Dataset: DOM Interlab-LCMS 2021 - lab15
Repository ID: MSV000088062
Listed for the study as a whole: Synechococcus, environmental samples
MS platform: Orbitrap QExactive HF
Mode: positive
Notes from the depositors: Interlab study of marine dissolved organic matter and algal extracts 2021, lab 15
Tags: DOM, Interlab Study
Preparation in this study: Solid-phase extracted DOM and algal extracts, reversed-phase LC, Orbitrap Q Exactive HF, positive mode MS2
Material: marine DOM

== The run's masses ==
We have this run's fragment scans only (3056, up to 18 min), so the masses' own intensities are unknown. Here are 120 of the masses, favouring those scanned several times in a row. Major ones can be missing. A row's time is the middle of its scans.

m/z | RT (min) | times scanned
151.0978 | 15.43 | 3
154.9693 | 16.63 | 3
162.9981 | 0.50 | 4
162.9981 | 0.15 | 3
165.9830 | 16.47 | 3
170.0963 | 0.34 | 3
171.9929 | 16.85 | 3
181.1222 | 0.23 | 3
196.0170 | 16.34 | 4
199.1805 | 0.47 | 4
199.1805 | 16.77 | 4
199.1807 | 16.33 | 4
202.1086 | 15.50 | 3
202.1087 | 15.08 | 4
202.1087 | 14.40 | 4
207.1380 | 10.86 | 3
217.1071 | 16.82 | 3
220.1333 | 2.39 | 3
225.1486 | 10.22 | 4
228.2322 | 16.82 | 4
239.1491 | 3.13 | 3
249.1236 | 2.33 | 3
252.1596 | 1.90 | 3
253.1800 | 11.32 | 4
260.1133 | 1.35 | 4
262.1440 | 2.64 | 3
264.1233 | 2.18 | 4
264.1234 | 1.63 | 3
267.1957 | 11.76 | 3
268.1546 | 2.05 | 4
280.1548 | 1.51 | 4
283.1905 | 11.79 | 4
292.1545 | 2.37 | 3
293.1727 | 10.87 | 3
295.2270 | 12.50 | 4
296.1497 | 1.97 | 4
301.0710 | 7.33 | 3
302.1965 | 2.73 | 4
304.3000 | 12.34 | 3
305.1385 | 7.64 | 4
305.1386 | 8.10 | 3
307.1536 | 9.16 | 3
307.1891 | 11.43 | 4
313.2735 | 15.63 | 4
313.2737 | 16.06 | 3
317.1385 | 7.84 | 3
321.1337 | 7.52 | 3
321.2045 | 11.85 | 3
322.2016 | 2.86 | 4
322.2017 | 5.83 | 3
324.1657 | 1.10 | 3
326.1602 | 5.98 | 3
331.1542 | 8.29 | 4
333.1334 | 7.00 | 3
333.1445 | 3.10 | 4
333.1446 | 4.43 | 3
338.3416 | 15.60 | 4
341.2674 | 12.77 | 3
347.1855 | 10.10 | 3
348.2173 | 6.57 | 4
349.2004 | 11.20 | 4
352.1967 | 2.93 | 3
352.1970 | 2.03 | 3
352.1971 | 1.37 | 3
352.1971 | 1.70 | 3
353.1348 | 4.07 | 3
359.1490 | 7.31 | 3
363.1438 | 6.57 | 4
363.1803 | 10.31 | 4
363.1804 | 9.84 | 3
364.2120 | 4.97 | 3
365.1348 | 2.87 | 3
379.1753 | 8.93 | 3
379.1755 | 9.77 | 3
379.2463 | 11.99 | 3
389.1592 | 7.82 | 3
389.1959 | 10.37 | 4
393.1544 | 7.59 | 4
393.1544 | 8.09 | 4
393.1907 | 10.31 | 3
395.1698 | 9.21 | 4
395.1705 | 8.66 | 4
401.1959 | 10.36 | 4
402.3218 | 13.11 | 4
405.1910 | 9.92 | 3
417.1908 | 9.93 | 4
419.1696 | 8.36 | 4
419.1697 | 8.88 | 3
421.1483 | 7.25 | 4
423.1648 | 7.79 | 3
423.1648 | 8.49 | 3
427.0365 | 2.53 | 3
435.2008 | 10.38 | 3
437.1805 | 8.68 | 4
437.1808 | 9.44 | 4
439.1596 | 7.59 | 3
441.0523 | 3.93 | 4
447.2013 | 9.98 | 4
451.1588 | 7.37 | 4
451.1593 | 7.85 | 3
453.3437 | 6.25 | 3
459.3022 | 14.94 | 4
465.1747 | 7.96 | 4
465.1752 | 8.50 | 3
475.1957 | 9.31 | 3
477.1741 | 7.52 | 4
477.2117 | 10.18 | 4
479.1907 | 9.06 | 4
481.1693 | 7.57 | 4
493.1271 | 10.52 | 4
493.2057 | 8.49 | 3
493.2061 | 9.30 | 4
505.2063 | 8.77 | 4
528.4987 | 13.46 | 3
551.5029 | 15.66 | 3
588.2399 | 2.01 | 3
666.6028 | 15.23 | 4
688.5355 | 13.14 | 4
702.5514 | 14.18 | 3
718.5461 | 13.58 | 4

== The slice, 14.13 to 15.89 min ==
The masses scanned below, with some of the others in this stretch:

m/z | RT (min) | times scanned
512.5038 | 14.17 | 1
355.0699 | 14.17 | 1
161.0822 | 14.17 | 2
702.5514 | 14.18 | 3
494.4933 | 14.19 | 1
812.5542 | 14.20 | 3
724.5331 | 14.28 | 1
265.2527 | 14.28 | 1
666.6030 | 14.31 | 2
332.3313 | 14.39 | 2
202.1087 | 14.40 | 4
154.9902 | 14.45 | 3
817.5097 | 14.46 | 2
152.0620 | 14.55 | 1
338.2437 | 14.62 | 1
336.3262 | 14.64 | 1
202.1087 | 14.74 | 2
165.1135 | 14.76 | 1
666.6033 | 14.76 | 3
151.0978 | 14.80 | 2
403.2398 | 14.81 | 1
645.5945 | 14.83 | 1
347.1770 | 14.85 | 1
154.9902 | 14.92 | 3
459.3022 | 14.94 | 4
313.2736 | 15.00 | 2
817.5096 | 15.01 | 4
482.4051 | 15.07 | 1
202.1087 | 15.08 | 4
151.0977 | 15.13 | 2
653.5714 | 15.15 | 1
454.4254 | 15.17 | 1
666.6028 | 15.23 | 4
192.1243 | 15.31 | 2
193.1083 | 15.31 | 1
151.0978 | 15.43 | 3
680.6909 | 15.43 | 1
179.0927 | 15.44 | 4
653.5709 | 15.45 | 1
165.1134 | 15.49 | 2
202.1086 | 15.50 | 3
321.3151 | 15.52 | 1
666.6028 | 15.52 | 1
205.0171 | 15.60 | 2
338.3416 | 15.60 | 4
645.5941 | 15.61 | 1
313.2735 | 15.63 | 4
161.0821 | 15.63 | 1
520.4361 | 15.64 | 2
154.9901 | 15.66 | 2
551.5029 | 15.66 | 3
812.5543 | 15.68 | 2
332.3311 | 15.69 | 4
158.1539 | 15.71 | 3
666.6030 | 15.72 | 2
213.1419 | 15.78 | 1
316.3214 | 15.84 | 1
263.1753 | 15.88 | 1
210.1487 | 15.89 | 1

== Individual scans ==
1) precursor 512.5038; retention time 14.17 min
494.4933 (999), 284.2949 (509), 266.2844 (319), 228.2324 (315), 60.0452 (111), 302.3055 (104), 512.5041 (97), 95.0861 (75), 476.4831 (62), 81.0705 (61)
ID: [M+H]+ of Cer 32:0;O2, C32H65NO3; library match, given at the level the spectrum supports. Compound class: ceramide.
Fragment ions: 512.5041 = C32H66NO3+ precursor; 494.4933 = C32H64NO2+ (H2O lost); 476.4831 = C32H62NO+ (2 H2O lost); 302.3055 = C18H40NO2+; 284.2949 = C18H38NO+; 266.2844 = C18H36N+; 228.2324 = C14H30NO+; 95.0861 = C7H11+

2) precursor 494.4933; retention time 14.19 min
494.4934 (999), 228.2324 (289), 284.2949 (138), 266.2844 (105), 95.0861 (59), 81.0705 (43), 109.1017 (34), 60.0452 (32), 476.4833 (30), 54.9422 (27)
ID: Comes out with scan 1, and together they fit one molecule, C32H65NO3, as [M+H]+ there and [M+H-H2O]+ here. That would make the ion C32H64NO2+.
Fragment ions: 494.4934 = C32H64NO2+ precursor; 476.4833 = C32H62NO+ (H2O lost); 284.2949 = C18H38NO+; 266.2844 = C18H36N+; 228.2324 = C14H30NO+; 109.1017 = C8H13+; 95.0861 = C7H11+; 81.0705 = C6H9+; 60.0452 = C2H6NO+

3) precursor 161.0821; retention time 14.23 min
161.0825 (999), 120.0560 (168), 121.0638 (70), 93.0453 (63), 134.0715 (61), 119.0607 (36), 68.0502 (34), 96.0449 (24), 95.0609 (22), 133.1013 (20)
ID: Ion formula C8H9N4+; adduct and structure open. (p = 1.00).
Fragment ions: 161.0825 = C8H9N4+ precursor; 134.0715 = C7H8N3+ (HCN lost); 121.0638 = C6H7N3+•; 120.0560 = C6H6N3+ (C2H3N lost); 119.0607 = C7H7N2+ (CH2N2 lost); 95.0609 = C5H7N2+ (C3H2N2 lost); 93.0453 = C5H5N2+ (C3H4N2 lost); 68.0502 = C4H6N+ (C4H3N3 lost)

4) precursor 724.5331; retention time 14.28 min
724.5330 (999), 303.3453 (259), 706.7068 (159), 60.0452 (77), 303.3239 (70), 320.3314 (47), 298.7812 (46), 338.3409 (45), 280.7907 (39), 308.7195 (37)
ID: Ion formula C39H75NNaO9+; adduct and structure open. This ion alone may not settle the call.

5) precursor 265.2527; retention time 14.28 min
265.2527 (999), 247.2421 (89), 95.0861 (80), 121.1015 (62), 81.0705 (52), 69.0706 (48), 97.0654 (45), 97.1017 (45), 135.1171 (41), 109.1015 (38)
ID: Ion formula C18H33O+; adduct and structure open. (p = 1.00).
Fragment ions: 265.2527 = C18H33O+ precursor; 247.2421 = C18H31+ (H2O lost); 135.1171 = C10H15+ (C8H18O lost); 121.1015 = C9H13+ (C9H20O lost); 109.1015 = C8H13+ (C10H20O lost); 97.1017 = C7H13+ (C11H20O lost); 97.0654 = C6H9O+ (C12H24 lost); 95.0861 = C7H11+ (C11H22O lost); 81.0705 = C6H9+ (C12H24O lost); 69.0706 = C5H9+ (C13H24O lost)

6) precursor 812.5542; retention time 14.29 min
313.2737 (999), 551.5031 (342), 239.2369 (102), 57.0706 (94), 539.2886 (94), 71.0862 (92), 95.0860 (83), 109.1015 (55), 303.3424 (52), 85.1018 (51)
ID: The fragments point to sulfoquinovosyldiacylglycerol: SQDG 16:0_16:0, C41H78O12S, [M+NH4]+.
Fragment ions: 539.2886 = C25H47O10S+; 313.2737 = C19H37O3+; 239.2369 = C16H31O+; 109.1015 = C8H13+; 95.0860 = C7H11+; 85.1018 = C6H13+; 71.0862 = C5H11+; 57.0706 = C4H9+

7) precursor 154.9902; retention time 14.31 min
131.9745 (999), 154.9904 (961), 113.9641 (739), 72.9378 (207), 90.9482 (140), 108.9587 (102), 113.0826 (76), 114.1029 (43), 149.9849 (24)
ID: Likely inorganic or metal-containing ion. (p = 0.80)

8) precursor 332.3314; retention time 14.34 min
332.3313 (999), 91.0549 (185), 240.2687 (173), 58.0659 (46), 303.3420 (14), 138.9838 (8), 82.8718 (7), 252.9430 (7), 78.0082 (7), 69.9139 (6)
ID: [M]+ of C23H42N: Benzyl-dimethyl-tetradecylammonium, CCCCCCCCCCCCCC[N+](C)(C)Cc1ccccc1, or an isomer much like it. (p = 0.95). Likely class: Benzene and substituted derivatives.
Fragment ions: 332.3313 = C23H42N+ precursor; 240.2687 = C16H34N+ (C7H8 lost); 91.0549 = C7H7+; 58.0659 = C3H8N+

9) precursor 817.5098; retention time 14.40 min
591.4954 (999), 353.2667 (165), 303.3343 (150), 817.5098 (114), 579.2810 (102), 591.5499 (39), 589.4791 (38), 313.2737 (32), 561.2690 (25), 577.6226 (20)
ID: A weak lead: SQDG 32:0, C41H78O12S, [M+Na]+. (p = 0.67).
Fragment ions: 817.5098 = C41H78NaO12S+ precursor; 579.2810 = C25H48NaO11S+; 353.2667 = C19H38NaO4+

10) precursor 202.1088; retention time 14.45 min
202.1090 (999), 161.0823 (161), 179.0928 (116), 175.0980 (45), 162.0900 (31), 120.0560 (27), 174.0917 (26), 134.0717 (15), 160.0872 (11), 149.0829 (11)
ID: Ion formula C10H12N5+; adduct and structure open. (p = 1.00).
Fragment ions: 202.1090 = C10H12N5+ precursor; 175.0980 = C9H11N4+ (HCN lost); 162.0900 = C8H10N4+•; 161.0823 = C8H9N4+ (C2H3N lost); 160.0872 = C9H10N3+ (CH2N2 lost); 149.0829 = C7H9N4+ (C3H3N lost); 134.0717 = C7H8N3+ (C3H4N2 lost); 120.0560 = C6H6N3+ (C4H6N2 lost)

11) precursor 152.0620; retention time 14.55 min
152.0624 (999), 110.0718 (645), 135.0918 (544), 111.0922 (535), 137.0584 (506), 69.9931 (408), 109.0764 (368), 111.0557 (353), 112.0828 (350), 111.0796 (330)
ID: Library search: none. No confident formula.

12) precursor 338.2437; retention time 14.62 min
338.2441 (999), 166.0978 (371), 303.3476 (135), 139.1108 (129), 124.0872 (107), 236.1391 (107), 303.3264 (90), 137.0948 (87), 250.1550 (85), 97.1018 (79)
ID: Best ion formula, uncertain: C18H32N3O3+. (p = 0.51).
Fragment ions: 338.2441 = C18H32N3O3+ precursor; 250.1550 = C13H20N3O2+ (C5H12O lost); 166.0978 = C8H12N3O+ (C10H20O2 lost); 137.0948 = C7H11N3+•; 124.0872 = C6H10N3+; 97.1018 = C7H13+

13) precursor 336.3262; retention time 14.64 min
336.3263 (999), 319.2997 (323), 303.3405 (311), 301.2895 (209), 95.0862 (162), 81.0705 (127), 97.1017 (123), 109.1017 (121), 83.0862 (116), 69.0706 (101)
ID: Probably FA 22:2 amide, C22H41NO, as [M+H]+. (p = 0.81).
Fragment ions: 336.3263 = C22H42NO+ precursor; 319.2997 = C22H39O+ (NH3 lost); 301.2895 = C22H37+ (H2O + NH3 lost); 109.1017 = C8H13+; 97.1017 = C7H13+; 95.0862 = C7H11+; 83.0862 = C6H11+; 81.0705 = C6H9+; 69.0706 = C5H9+

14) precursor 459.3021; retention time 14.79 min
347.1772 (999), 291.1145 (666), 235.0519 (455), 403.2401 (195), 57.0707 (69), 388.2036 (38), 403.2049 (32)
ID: Likely formula C28H43O3P ([M+H]+, ion C28H44O3P+). (p = 0.89). Likely class: Benzene and substituted derivatives.
Candidates for C28H43O3P [M+H]+, with the chance of each: 0.49 bis(2,4-ditert-butylphenyl) hydrogen phosphite, CC(C)(C)c1ccc(OP(O)Oc2ccc(C(C)(C)C)cc2C(C)(C)C)c(C(C)(C)C)c1; 0.03 bis(3,5-ditert-butylphenyl) hydrogen phosphite, CC(C)(C)c1cc(OP(O)Oc2cc(C(C)(C)C)cc(C(C)(C)C)c2)cc(C(C)(C)C)c1; 0.03 bis(3,4-ditert-butylphenyl) hydrogen phosphite, CC(C)(C)c1ccc(OP(O)Oc2ccc(C(C)(C)C)c(C(C)(C)C)c2)cc1C(C)(C)C; 0.45 not listed
Fragment ions: 403.2401 = C24H36O3P+ (C4H8 lost); 347.1772 = C20H28O3P+ (C8H16 lost); 291.1145 = C16H20O3P+ (C12H24 lost); 235.0519 = C12H12O3P+; 57.0707 = C4H9+

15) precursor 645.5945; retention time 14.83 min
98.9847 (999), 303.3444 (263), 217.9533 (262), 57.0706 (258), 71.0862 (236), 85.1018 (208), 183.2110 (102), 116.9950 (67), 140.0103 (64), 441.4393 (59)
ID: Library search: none. Formula candidates: C39H82O4P+, score 0.35. Low-mass fragments fit 85.1018 C6H13+, 71.0862 C5H11+, 57.0706 C4H9+.

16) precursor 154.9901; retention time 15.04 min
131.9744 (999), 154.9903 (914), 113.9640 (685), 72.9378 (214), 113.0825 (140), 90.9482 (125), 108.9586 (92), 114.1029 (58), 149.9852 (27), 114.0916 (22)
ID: Likely inorganic or metal-containing ion. (p = 0.80)

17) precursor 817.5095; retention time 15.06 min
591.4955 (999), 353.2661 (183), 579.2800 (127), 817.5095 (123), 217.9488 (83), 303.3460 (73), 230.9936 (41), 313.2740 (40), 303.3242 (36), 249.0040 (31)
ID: A weak lead: SQDG 32:0, C41H78O12S, [M+Na]+. (p = 0.68).
Fragment ions: 817.5095 = C41H78NaO12S+ precursor; 353.2661 = C19H38NaO4+; 313.2740 = C19H37O3+

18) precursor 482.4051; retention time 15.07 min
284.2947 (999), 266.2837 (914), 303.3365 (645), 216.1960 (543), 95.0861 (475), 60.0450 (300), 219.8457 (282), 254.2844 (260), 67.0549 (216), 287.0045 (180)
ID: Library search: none. No confident formula. Low-mass fragments fit 95.0861 C7H11+, 67.0549 C5H7+, 60.0450 C2H6NO+.

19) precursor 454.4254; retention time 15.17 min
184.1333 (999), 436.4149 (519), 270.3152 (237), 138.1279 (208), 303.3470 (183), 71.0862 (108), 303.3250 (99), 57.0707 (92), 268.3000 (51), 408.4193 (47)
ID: [M+H]+ of C28H55NO3; probably 10-(octadecylamino)-10-oxodecanoic acid, CCCCCCCCCCCCCCCCCCNC(=O)CCCCCCCCC(=O)O or a near isomer. (p = 0.71). Likely class: Fatty Acyls.
Fragment ions: 436.4149 = C28H54NO2+ (H2O lost); 268.3000 = C18H38N+ (C10H18O3 lost); 184.1333 = C10H18NO2+; 138.1279 = C9H16N+; 71.0862 = C5H11+; 57.0707 = C4H9+

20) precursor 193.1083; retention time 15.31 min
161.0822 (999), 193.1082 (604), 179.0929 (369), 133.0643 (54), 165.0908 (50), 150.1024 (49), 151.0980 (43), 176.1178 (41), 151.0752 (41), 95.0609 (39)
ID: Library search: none. Formula candidates: C9H13N4O+, score 0.65. Assuming C9H13N4O+: peaks explained: 179.0929 C8H11N4O+, 161.0822 C8H9N4+, 151.0980 C7H11N4+, 150.1024 C8H12N3+. Mass differences fit CH4O to 161.0822.

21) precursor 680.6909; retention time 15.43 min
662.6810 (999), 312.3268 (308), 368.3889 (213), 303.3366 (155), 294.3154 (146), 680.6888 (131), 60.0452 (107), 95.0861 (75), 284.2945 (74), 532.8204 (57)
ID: Probably Cer 44:0;O2, C44H89NO3, as [M+H]+. (p = 0.72).
Fragment ions: 680.6888 = C44H90NO3+ precursor; 662.6810 = C44H88NO2+ (H2O lost); 368.3889 = C24H50NO+; 312.3268 = C20H42NO+; 294.3154 = C20H40N+; 95.0861 = C7H11+; 60.0452 = C2H6NO+

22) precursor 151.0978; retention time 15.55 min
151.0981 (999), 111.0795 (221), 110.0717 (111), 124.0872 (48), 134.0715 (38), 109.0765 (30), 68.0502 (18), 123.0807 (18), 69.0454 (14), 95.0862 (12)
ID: Ion formula C7H11N4+; adduct and structure open. (p = 1.00).
Fragment ions: 151.0981 = C7H11N4+ precursor; 134.0715 = C7H8N3+ (NH3 lost); 124.0872 = C6H10N3+ (HCN lost); 110.0717 = C5H8N3+ (C2H3N lost); 109.0765 = C6H9N2+ (CH2N2 lost); 69.0454 = C3H5N2+ (C4H6N2 lost); 68.0502 = C4H6N+ (C3H5N3 lost)

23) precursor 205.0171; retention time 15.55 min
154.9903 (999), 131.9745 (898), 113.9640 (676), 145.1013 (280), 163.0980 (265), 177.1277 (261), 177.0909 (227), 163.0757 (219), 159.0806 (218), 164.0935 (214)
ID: Probably not a sample metabolite as such: iron adduct ion, FeC7H9N4+. (p = 0.59)

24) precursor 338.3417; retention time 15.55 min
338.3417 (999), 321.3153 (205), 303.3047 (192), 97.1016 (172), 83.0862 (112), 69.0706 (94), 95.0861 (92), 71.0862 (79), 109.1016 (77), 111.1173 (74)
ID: Likely formula C22H43NO ([M+H]+, ion C22H44NO+). (p = 0.98). Likely class: Fatty Acyls.
Fragment ions: 338.3417 = C22H44NO+ precursor; 321.3153 = C22H41O+ (NH3 lost); 303.3047 = C22H39+ (H2O + NH3 lost); 111.1173 = C8H15+; 109.1016 = C8H13+; 97.1016 = C7H13+; 95.0861 = C7H11+; 83.0862 = C6H11+; 71.0862 = C5H11+; 69.0706 = C5H9+

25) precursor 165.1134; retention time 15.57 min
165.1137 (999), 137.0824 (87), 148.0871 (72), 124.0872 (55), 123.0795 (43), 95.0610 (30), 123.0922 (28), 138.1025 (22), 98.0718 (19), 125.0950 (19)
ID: Ion formula C8H13N4+; adduct and structure open. (p = 0.96).
Fragment ions: 165.1137 = C8H13N4+ precursor; 148.0871 = C8H10N3+ (NH3 lost); 138.1025 = C7H12N3+ (HCN lost); 137.0824 = C6H9N4+ (C2H4 lost); 124.0872 = C6H10N3+ (C2H3N lost); 123.0922 = C7H11N2+ (CH2N2 lost); 123.0795 = C6H9N3+•; 98.0718 = C4H8N3+ (C4H5N lost); 95.0610 = C5H7N2+ (C3H6N2 lost)

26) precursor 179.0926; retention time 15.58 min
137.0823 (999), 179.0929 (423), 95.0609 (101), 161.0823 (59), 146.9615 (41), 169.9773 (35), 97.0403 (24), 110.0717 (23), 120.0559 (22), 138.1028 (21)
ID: Ion formula C8H11N4O+; adduct and structure open. (p = 1.00).
Fragment ions: 179.0929 = C8H11N4O+ precursor; 161.0823 = C8H9N4+ (H2O lost); 137.0823 = C6H9N4+ (C2H2O lost); 95.0609 = C5H7N2+ (C3H4N2O lost)

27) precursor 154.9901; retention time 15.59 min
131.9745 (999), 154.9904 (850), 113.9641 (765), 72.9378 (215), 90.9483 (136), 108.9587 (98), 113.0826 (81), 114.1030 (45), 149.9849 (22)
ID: Likely inorganic or metal-containing ion. (p = 0.80)

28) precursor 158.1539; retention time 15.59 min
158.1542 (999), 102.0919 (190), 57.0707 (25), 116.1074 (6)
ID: Likely formula C9H19NO ([M+H]+, ion C9H20NO+). (p = 0.98).
Fragment ions: 158.1542 = C9H20NO+ precursor; 102.0919 = C5H12NO+ (C4H8 lost); 57.0707 = C4H9+ (C5H11NO lost)

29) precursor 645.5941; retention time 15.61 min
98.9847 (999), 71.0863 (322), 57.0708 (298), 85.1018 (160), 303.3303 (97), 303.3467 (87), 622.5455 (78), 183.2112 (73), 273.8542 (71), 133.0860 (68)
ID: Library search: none. Formula candidates: C39H82O4P+, score 0.15. Low-mass fragments fit 85.1018 C6H13+, 71.0863 C5H11+.

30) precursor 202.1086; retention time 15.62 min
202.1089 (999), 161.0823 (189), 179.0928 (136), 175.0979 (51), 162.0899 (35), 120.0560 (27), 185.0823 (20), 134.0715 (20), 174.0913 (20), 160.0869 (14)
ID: Ion formula C10H12N5+; adduct and structure open. (p = 1.00).
Fragment ions: 202.1089 = C10H12N5+ precursor; 185.0823 = C10H9N4+ (NH3 lost); 175.0979 = C9H11N4+ (HCN lost); 174.0913 = C9H10N4+•; 162.0899 = C8H10N4+•; 161.0823 = C8H9N4+ (C2H3N lost); 160.0869 = C9H10N3+ (CH2N2 lost); 134.0715 = C7H8N3+ (C3H4N2 lost); 120.0560 = C6H6N3+ (C4H6N2 lost)

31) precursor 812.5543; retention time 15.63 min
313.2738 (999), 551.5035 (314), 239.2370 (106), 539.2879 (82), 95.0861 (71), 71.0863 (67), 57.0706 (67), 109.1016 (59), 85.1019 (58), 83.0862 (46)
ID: Level 3: SQDG 16:0_16:0 | C41H78O12S | [M+NH4]+.
Fragment ions: 551.5035 = C35H67O4+; 313.2738 = C19H37O3+; 239.2370 = C16H31O+; 109.1016 = C8H13+; 95.0861 = C7H11+; 85.1019 = C6H13+; 83.0862 = C6H11+; 71.0863 = C5H11+; 57.0706 = C4H9+

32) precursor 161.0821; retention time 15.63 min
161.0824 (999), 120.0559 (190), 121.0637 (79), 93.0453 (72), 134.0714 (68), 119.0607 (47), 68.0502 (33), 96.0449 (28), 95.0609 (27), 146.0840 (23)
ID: Ion formula C8H9N4+; adduct and structure open. (p = 1.00).
Fragment ions: 161.0824 = C8H9N4+ precursor; 134.0714 = C7H8N3+ (HCN lost); 121.0637 = C6H7N3+•; 120.0559 = C6H6N3+ (C2H3N lost); 119.0607 = C7H7N2+ (CH2N2 lost); 95.0609 = C5H7N2+ (C3H2N2 lost); 93.0453 = C5H5N2+ (C3H4N2 lost); 68.0502 = C4H6N+ (C4H3N3 lost)

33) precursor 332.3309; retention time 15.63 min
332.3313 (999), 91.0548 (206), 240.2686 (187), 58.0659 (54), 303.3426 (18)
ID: [M]+ of C23H42N: Benzyl-dimethyl-tetradecylammonium, CCCCCCCCCCCCCC[N+](C)(C)Cc1ccccc1, or an isomer much like it. (p = 0.96). Likely class: Benzene and substituted derivatives.
Fragment ions: 332.3313 = C23H42N+ precursor; 240.2686 = C16H34N+ (C7H8 lost); 91.0548 = C7H7+; 58.0659 = C3H8N+

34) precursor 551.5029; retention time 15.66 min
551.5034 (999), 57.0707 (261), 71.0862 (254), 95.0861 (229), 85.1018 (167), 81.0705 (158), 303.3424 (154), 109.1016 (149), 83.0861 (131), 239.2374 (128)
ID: Ion formula C35H67O4+; adduct and structure open. (p = 1.00). Likely class: Glycerolipids.
Fragment ions: 551.5034 = C35H67O4+ precursor; 239.2374 = C16H31O+; 109.1016 = C8H13+; 95.0861 = C7H11+; 85.1018 = C6H13+; 83.0861 = C6H11+; 81.0705 = C6H9+; 71.0862 = C5H11+; 57.0707 = C4H9+

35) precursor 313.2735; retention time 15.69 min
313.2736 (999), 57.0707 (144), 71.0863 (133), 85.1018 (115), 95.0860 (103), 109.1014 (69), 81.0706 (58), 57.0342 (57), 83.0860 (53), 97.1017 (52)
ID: Ion formula C19H37O3+; adduct and structure open. (p = 1.00). Likely class: Glycerolipids.
Fragment ions: 313.2736 = C19H37O3+ precursor; 109.1014 = C8H13+; 97.1017 = C7H13+; 95.0860 = C7H11+; 85.1018 = C6H13+; 83.0860 = C6H11+; 81.0706 = C6H9+; 71.0863 = C5H11+; 57.0707 = C4H9+; 57.0342 = C3H5O+

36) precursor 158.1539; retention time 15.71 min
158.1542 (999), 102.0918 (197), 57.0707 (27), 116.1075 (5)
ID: Likely formula C9H19NO ([M+H]+, ion C9H20NO+). (p = 0.98).
Fragment ions: 158.1542 = C9H20NO+ precursor; 102.0918 = C5H12NO+ (C4H8 lost); 57.0707 = C4H9+ (C5H11NO lost)

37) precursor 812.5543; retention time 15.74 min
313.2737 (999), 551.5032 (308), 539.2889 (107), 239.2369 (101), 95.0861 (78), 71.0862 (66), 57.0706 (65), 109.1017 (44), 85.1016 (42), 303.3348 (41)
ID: The fragments point to sulfoquinovosyldiacylglycerol: SQDG 16:0_16:0, C41H78O12S, [M+NH4]+.
Fragment ions: 551.5032 = C35H67O4+; 539.2889 = C25H47O10S+; 313.2737 = C19H37O3+; 239.2369 = C16H31O+; 109.1017 = C8H13+; 95.0861 = C7H11+; 85.1016 = C6H13+; 71.0862 = C5H11+; 57.0706 = C4H9+

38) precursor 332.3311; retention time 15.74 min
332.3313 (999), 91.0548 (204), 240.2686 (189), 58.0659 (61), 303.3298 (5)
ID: [M]+ of C23H42N: Benzyl-dimethyl-tetradecylammonium, CCCCCCCCCCCCCC[N+](C)(C)Cc1ccccc1, or an isomer much like it. (p = 0.97). Likely class: Benzene and substituted derivatives.
Fragment ions: 332.3313 = C23H42N+ precursor; 240.2686 = C16H34N+ (C7H8 lost); 91.0548 = C7H7+; 58.0659 = C3H8N+

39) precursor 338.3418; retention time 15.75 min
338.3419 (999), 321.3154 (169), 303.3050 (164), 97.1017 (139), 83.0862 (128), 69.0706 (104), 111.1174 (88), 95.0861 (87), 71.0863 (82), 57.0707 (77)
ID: Likely formula C22H43NO ([M+H]+, ion C22H44NO+). (p = 0.98). Likely class: Fatty Acyls.
Fragment ions: 338.3419 = C22H44NO+ precursor; 321.3154 = C22H41O+ (NH3 lost); 303.3050 = C22H39+ (H2O + NH3 lost); 111.1174 = C8H15+; 97.1017 = C7H13+; 95.0861 = C7H11+; 83.0862 = C6H11+; 71.0863 = C5H11+; 69.0706 = C5H9+; 57.0707 = C4H9+

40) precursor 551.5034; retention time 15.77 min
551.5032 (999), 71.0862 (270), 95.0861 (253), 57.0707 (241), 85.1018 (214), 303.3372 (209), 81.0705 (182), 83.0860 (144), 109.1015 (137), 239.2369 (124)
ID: Ion formula C35H67O4+; adduct and structure open. (p = 1.00). Likely class: Glycerolipids.
Fragment ions: 551.5032 = C35H67O4+ precursor; 239.2369 = C16H31O+; 109.1015 = C8H13+; 95.0861 = C7H11+; 85.1018 = C6H13+; 83.0860 = C6H11+; 81.0705 = C6H9+; 71.0862 = C5H11+; 57.0707 = C4H9+

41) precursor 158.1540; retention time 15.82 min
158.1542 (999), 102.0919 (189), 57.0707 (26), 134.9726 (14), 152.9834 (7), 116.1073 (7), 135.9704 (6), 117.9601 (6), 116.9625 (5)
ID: Likely formula C9H19NO ([M+H]+, ion C9H20NO+). (p = 0.92).
Candidates for C9H19NO [M+H]+, with the chance of each: 0.10 N,N-dibutylformamide, CCCCN(C=O)CCCC; 0.05 N-(2-methylpropyl)pentanamide, CCCCC(=O)NCC(C)C; 0.85 not listed
Fragment ions: 158.1542 = C9H20NO+ precursor; 102.0919 = C5H12NO+ (C4H8 lost); 57.0707 = C4H9+ (C5H11NO lost)

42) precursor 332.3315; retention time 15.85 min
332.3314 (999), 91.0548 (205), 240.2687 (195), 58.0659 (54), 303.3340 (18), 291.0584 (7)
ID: [M]+ of C23H42N: Benzyl-dimethyl-tetradecylammonium, CCCCCCCCCCCCCC[N+](C)(C)Cc1ccccc1, or an isomer much like it. (p = 0.96). Likely class: Benzene and substituted derivatives.
Fragment ions: 332.3314 = C23H42N+ precursor; 240.2687 = C16H34N+ (C7H8 lost); 91.0548 = C7H7+; 58.0659 = C3H8N+

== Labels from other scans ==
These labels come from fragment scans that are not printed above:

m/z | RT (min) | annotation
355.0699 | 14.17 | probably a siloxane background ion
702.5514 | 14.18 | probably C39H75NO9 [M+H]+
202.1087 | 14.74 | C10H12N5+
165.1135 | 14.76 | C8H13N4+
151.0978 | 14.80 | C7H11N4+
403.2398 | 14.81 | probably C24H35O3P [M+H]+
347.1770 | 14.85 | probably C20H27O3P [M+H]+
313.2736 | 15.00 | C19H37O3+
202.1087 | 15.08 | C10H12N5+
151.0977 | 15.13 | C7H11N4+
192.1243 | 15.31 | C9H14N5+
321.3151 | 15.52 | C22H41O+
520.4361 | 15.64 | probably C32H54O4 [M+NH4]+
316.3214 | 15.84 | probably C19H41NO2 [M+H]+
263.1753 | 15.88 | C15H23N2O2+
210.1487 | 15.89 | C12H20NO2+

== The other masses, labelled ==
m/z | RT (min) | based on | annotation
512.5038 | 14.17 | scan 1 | putatively Cer 32:0;O2, C32H65NO3 [M+H]+
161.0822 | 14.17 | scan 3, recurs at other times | C8H9N4+ (perhaps background, or a peak's tail)
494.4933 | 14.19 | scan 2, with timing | probably [M+H-H2O]+ of the molecule that gives 512.5038 (putatively Cer 32:0;O2)
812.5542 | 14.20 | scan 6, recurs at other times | SQDG 16:0_16:0, C41H78O12S [M+NH4]+ (perhaps background, or a peak's tail)
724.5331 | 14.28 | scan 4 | probably C39H75NNaO9+
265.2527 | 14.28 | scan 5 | C18H33O+
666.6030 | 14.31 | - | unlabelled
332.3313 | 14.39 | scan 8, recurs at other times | Benzyl-dimethyl-tetradecylammonium or an isomer, C23H42N [M]+, usually a lab contaminant (perhaps background, or a peak's tail)
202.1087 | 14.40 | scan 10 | C10H12N5+
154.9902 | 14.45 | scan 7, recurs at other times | probably an inorganic or metal-containing ion (perhaps background, or a peak's tail)
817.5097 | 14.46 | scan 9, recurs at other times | tentatively SQDG 32:0, C41H78O12S [M+Na]+ (perhaps background, or a peak's tail)
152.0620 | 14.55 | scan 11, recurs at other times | unlabelled (perhaps background, or a peak's tail)
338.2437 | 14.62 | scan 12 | tentatively C18H32N3O3+
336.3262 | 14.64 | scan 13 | likely FA 22:2 amide, C22H41NO [M+H]+, usually a lab contaminant
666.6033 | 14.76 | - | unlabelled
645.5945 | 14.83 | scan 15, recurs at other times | unlabelled (perhaps background, or a peak's tail)
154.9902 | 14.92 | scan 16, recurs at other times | probably an inorganic or metal-containing ion (perhaps background, or a peak's tail)
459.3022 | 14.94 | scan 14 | probably C28H43O3P [M+H]+
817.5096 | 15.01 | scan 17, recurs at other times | tentatively SQDG 32:0, C41H78O12S [M+Na]+ (perhaps background, or a peak's tail)
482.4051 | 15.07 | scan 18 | unlabelled
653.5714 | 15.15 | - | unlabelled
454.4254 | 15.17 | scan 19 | likely 10-(octadecylamino)-10-oxodecanoic acid or an isomer, C28H55NO3 [M+H]+, usually a lab contaminant
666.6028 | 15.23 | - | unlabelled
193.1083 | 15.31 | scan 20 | unlabelled
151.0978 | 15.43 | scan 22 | C7H11N4+
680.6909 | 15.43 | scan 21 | likely Cer 44:0;O2, C44H89NO3 [M+H]+
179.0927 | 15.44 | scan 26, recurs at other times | C8H11N4O+ (perhaps background, or a peak's tail)
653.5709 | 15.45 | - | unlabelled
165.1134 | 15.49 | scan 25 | C8H13N4+
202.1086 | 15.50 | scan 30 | C10H12N5+
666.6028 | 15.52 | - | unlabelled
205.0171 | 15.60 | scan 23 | probably an iron adduct ion
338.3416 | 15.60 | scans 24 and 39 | probably C22H43NO [M+H]+
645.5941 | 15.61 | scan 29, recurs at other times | unlabelled (perhaps background, or a peak's tail)
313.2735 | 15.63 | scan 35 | C19H37O3+
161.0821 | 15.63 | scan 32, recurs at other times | C8H9N4+ (perhaps background, or a peak's tail)
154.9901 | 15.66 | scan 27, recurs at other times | probably an inorganic or metal-containing ion (perhaps background, or a peak's tail)
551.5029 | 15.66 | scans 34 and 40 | C35H67O4+
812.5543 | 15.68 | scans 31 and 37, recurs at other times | SQDG 16:0_16:0, C41H78O12S [M+NH4]+ (perhaps background, or a peak's tail)
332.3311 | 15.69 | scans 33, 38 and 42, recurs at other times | Benzyl-dimethyl-tetradecylammonium or an isomer, C23H42N [M]+, usually a lab contaminant (perhaps background, or a peak's tail)
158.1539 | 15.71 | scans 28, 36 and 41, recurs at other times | probably C9H19NO [M+H]+ (perhaps background, or a peak's tail)
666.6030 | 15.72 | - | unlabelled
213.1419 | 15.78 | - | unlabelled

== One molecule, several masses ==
- At 14.17 min, 2 masses probably come from one molecule, putatively Cer 32:0;O2 (C32H65NO3): 512.5038 [M+H]+ and 494.4933 [M+H-H2O]+.